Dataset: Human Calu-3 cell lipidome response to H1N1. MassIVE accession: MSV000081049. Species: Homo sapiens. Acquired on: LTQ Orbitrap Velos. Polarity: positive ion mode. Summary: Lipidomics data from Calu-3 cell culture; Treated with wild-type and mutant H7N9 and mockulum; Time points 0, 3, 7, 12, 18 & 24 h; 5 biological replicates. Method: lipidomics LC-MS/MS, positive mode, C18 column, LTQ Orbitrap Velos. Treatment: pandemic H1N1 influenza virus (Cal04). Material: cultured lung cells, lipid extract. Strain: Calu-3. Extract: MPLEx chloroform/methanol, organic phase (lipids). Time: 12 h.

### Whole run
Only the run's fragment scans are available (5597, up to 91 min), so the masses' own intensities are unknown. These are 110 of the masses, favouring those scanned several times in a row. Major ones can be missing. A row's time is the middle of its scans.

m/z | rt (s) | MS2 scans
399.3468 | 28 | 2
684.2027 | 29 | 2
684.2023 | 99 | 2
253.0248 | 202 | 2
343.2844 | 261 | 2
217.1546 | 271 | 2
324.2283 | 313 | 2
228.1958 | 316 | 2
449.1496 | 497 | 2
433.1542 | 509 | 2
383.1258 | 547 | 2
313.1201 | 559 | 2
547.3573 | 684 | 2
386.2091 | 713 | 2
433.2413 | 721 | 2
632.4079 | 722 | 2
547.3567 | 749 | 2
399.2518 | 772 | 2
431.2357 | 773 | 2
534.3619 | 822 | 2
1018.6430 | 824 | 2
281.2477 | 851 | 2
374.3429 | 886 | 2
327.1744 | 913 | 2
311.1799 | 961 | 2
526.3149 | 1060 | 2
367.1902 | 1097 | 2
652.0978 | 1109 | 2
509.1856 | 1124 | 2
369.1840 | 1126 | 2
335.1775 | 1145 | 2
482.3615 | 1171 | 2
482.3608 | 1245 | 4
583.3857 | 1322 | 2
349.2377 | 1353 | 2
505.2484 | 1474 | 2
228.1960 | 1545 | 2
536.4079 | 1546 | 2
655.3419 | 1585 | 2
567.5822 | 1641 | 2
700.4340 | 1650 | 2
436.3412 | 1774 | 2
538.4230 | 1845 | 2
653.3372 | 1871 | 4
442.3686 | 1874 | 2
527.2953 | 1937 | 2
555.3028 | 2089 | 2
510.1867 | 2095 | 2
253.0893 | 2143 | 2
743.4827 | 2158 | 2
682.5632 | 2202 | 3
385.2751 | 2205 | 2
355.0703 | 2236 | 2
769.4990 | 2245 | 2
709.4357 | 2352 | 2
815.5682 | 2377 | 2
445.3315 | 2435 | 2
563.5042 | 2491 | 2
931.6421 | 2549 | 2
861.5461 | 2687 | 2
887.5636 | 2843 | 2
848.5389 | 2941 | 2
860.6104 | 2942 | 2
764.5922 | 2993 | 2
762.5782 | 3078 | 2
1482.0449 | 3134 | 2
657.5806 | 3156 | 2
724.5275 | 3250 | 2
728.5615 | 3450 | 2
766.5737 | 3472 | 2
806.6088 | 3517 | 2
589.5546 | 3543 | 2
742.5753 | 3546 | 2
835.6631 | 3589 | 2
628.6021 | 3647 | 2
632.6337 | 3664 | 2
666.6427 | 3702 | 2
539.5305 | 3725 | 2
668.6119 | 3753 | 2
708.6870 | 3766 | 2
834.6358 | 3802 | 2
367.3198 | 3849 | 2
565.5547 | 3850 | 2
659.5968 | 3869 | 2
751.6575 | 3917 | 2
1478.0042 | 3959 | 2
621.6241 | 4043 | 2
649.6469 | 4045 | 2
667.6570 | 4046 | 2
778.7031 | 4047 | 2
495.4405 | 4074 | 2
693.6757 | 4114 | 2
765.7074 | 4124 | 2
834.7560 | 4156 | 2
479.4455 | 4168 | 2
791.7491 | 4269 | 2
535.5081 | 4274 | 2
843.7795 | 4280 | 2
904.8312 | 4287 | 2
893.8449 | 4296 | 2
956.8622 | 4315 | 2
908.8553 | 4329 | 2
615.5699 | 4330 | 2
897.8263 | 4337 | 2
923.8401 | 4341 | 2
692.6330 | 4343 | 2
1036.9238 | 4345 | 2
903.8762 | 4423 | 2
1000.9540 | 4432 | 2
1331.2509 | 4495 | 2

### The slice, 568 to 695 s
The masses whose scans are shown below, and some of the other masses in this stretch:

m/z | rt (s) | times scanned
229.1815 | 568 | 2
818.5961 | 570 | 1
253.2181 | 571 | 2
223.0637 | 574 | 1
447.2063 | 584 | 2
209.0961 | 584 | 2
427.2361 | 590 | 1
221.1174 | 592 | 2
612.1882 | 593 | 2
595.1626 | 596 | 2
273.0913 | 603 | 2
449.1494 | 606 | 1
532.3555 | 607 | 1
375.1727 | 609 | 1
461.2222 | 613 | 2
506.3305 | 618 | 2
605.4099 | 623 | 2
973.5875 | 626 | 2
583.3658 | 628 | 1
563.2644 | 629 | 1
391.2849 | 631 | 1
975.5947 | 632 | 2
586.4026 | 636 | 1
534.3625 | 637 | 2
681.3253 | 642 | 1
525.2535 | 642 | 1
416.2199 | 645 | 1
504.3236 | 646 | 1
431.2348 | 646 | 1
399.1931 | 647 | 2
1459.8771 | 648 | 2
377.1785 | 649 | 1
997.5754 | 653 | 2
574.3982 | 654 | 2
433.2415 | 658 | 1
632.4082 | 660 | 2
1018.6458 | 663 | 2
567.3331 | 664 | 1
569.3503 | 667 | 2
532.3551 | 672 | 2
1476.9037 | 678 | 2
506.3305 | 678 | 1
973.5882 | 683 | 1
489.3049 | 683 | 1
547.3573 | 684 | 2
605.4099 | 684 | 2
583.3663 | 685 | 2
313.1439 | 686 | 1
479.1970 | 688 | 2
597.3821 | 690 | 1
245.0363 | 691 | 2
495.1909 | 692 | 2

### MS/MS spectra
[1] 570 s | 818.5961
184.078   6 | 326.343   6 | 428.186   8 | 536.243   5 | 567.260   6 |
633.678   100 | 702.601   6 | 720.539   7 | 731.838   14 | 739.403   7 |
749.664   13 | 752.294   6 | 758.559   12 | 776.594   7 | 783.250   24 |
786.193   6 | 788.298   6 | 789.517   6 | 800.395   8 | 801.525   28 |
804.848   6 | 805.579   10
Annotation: Best ion formula, uncertain: C44H85NO10P+. This scan alone may not settle the call. Some main peaks are unassigned, so the spectrum may be mixed.

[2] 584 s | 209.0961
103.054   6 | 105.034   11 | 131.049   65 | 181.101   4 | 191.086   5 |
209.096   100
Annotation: Likely formula C15H12O ([M+H]+, ion C15H13O+). Likely class: Linear 1,3-diarylpropanoids.
Annotated peaks: 209.096 precursor; 191.086 C15H11+ loss of H2O; 181.101 C14H13+ loss of CO; 131.049 C9H7O+ loss of C6H6; 105.034 C7H5O+ loss of C8H8; 103.054 C8H7+ loss of C7H6O
Chance of each structure for C15H12O [M+H]+: Chalcone, O=C(C=Cc1ccccc1)c1ccccc1 (0.49); other (0.51)

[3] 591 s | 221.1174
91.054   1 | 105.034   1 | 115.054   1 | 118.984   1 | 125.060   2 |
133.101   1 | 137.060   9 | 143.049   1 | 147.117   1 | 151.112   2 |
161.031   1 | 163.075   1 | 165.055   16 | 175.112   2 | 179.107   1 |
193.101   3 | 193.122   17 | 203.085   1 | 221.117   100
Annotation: Composition C13H17O3+; not identified further.
Annotated peaks: 221.117 precursor; 193.122 C12H17O2+ loss of CO; 175.112 C12H15O+ loss of CH2O2; 165.055 C9H9O3+ loss of C4H8; 151.112 C10H15O+ loss of C3H2O2; 143.049 C10H7O+; 137.060 C8H9O2+ loss of C5H8O; 133.101 C10H13+ loss of C3H4O3; 125.060 C7H9O2+ loss of C6H8O; 115.054 C9H7+ loss of C4H10O3; 105.034 C7H5O+ loss of C6H12O2

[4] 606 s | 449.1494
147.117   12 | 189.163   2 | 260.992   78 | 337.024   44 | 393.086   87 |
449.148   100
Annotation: Losses from the precursor: C4H8 to 393.086. Small ions: 147.117 C11H15+.

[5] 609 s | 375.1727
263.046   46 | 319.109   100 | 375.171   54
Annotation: Best ion formula, uncertain: C21H28O4P+.
Annotated peaks: 375.171 precursor; 319.109 C17H20O4P+ loss of C4H8; 263.046 C13H12O4P+ loss of C8H16

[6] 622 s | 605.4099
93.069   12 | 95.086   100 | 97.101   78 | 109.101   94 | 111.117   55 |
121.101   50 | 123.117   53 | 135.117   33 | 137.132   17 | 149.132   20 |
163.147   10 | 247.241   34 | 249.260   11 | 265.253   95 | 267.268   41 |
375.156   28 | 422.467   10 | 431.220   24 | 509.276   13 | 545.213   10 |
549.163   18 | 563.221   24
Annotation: Ranked ion formulas (unconfirmed): C32H61O8S+ 0.12. Small ions: 163.147 C12H19+, 149.132 C11H17+, 137.132 C10H17+, 135.117 C10H15+, 123.117 C9H15+, 121.101 C9H13+, 111.117 C8H15+, 109.101 C8H13+, 97.101 C7H13+, 95.086 C7H11+, 93.069 C7H9+.

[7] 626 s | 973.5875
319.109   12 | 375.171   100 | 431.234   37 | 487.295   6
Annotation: Best ion formula, uncertain: C58H87O8P2+.

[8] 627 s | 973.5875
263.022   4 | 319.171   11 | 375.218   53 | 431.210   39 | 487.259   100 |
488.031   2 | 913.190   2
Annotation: Best ion formula, uncertain: C58H87O8P2+. This scan alone may not settle the call.
Annotated peaks: 431.210 C21H37O5P2+; 375.218 C22H31O5+; 263.022 C9H13O5P2+

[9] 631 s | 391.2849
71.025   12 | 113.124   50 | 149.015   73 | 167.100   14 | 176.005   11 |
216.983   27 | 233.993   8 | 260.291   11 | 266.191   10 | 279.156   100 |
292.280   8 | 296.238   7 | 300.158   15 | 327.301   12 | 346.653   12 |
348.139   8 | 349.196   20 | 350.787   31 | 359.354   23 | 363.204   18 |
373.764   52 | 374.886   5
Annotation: Best ion formula, uncertain: C24H39O4+. Some main peaks are unassigned, so the spectrum may be mixed.

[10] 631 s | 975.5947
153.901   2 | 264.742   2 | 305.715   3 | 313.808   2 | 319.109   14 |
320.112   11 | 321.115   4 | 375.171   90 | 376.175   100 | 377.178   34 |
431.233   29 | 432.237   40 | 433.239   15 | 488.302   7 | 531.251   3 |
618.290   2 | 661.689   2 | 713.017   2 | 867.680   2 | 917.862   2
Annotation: Best ion formula, uncertain: C58H87O8P2+. What was isolated is the M+2 isotope of that ion.

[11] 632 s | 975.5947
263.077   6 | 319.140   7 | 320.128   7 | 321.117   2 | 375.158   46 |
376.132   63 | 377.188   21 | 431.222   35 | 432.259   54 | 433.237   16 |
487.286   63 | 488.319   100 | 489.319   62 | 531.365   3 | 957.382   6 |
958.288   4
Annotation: Best ion formula, uncertain: C58H87O8P2+. What was isolated is the M+2 isotope of that ion.

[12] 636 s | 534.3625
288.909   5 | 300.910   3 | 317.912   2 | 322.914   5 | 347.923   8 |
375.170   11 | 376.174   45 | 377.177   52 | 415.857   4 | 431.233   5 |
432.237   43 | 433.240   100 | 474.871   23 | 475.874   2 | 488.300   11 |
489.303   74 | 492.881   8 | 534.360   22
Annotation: Ranked ion formulas (unconfirmed): C31H52NO4S+ 0.11. Losses from the precursor: C2H7N to 489.303.

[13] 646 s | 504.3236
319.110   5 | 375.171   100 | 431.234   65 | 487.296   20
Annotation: Best ion formula, uncertain: C29H47NO4P+.
Annotated peaks: 487.296 C29H44O4P+ loss of NH3; 431.234 C25H36O4P+ loss of C4H11N; 375.171 C21H28O4P+ loss of C8H19N; 319.110 C17H20O4P+ loss of C12H27N
Chance of each structure for C29H43O4P [M+NH4]+: CC(C)(C)c1cc2c(c(C(C)(C)C)c1)OP(=O)(O)Oc1c(cc(C(C)(C)C)cc1C(C)(C)C)C2 (0.29); other (0.71)

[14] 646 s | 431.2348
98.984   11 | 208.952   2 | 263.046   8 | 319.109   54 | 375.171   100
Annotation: Ranked ion formulas (unconfirmed): C25H36O4P+ 0.32. Losses from the precursor: C4H8 to 375.171.

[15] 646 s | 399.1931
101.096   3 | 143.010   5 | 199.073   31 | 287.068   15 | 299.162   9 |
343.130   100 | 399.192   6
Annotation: Ranked ion formulas (unconfirmed): C20H32O6P+ 0.47. Losses from the precursor: C4H8 to 343.130.

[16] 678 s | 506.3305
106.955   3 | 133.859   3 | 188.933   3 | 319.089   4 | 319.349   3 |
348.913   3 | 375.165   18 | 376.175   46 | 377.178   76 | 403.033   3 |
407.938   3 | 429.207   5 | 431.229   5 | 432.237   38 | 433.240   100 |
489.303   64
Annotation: Ranked ion formulas (unconfirmed): C29H48NO4S+ 0.46. Losses from the precursor: NH3 to 489.303.

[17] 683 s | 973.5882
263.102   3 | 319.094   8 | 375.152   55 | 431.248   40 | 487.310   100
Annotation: Best ion formula, uncertain: C58H87O8P2+. This scan alone may not settle the call.

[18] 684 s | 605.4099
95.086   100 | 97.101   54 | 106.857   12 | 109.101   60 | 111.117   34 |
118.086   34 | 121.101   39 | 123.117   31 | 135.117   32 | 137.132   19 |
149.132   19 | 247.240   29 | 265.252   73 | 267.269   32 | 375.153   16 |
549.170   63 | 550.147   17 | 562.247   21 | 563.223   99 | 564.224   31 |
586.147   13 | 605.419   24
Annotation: Small ions: 149.132 C11H17+, 137.132 C10H17+, 135.117 C10H15+, 123.117 C9H15+, 121.101 C9H13+, 118.086 C5H12NO2+, 111.117 C8H15+, 109.101 C8H13+, 97.101 C7H13+, 95.086 C7H11+.

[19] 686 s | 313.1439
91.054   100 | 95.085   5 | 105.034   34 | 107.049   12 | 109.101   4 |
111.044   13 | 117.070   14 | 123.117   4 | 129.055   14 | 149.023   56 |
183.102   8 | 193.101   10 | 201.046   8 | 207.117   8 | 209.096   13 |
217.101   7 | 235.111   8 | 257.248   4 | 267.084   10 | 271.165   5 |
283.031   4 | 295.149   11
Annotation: Likely formula C19H20O4 ([M+H]+, ion C19H21O4+). Likely class: Benzene and substituted derivatives.
Annotated peaks: 235.111 C17H15O+ loss of C2H6O3; 217.101 C17H13+; 209.096 C15H13O+ loss of C4H8O3; 207.117 C16H15+ loss of C3H6O4; 193.101 C15H13+ loss of C4H8O4; 183.102 C10H15O3+ loss of C9H6O; 149.023 C8H5O3+ loss of C11H16O; 129.055 C6H9O3+ loss of C13H12O; 117.070 C9H9+ loss of C10H12O4; 111.044 C6H7O2+; 109.101 C8H13+; 107.049 C7H7O+; 105.034 C7H5O+; 95.085 C7H11+; 91.054 C7H7+

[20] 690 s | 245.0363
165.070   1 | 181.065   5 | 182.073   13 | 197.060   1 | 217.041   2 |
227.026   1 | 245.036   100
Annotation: Best ion formula, uncertain: C14H10ClO2+.
Annotated peaks: 245.036 precursor; 227.026 C14H8ClO+ loss of H2O; 217.041 C13H10ClO+ loss of CO; 197.060 C13H9O2+ loss of CHCl; 182.073 C13H10O+•; 181.065 C13H9O+ loss of CHClO; 165.070 C13H9+ loss of CHClO2

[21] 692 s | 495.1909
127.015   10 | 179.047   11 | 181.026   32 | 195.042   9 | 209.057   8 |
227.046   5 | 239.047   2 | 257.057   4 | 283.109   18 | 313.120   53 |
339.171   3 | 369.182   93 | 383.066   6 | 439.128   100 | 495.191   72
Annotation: Ranked ion formulas (unconfirmed): C21H37O9P2+ 0.56. Top candidate: [M+H]+ of C21H36O9P2. If C21H37O9P2+: peaks explained: 439.128 C17H29O9P2+, 383.066 C13H21O9P2+, 369.182 C19H30O5P+, 313.120 C15H22O5P+, 283.109 C14H20O4P+, 227.046 C10H12O4P+, 209.057 C7H14O5P+, 195.042 C6H12O5P+, 181.026 C5H10O5P+, 179.047 C6H12O4P+, 127.015 C2H8O4P+. Losses from the precursor: C4H8 to 439.128.

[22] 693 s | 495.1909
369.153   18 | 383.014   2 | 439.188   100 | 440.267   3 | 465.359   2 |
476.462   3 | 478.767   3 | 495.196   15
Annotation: Ranked ion formulas (unconfirmed): C30H27N2O5+ 0.10.

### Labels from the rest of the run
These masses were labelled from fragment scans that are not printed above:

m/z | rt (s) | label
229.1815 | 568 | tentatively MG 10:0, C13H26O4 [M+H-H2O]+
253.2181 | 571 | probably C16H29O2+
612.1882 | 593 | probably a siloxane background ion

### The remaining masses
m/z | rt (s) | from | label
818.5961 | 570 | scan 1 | tentatively C44H85NO10P+ (the spectrum may be mixed)
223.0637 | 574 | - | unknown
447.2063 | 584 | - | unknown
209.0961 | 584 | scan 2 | probably C15H12O [M+H]+
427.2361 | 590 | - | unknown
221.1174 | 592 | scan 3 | C13H17O3+
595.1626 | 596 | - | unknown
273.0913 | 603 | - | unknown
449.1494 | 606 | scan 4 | unknown
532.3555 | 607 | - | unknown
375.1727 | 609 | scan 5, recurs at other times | tentatively C21H28O4P+ (perhaps background, or a peak's tail)
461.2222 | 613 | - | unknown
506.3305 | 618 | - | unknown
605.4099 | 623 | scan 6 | unknown
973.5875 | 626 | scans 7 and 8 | tentatively C58H87O8P2+
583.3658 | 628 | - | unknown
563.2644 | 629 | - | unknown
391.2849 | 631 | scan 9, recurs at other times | tentatively C24H39O4+ (the spectrum may be mixed) (perhaps background, or a peak's tail)
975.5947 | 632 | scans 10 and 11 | perhaps an isotope peak of C58H87O8P2+
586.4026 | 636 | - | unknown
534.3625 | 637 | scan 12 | unknown
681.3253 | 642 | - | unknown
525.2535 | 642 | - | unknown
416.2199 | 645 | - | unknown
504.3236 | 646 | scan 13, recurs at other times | tentatively C29H47NO4P+ (perhaps background, or a peak's tail)
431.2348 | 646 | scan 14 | unknown
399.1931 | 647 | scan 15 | unknown
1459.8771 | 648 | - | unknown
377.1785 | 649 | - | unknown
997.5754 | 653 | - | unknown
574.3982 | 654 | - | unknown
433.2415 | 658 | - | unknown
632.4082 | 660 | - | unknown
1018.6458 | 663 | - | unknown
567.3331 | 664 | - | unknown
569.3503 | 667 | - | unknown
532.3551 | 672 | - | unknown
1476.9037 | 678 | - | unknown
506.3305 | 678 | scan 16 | unknown
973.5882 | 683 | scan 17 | tentatively C58H87O8P2+
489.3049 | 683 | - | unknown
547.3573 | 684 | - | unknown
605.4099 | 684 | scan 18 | unknown
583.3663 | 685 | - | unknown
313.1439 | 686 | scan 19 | probably C19H20O4 [M+H]+
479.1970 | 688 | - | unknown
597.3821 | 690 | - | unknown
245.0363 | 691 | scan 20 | tentatively C14H10ClO2+
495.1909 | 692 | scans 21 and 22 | unknown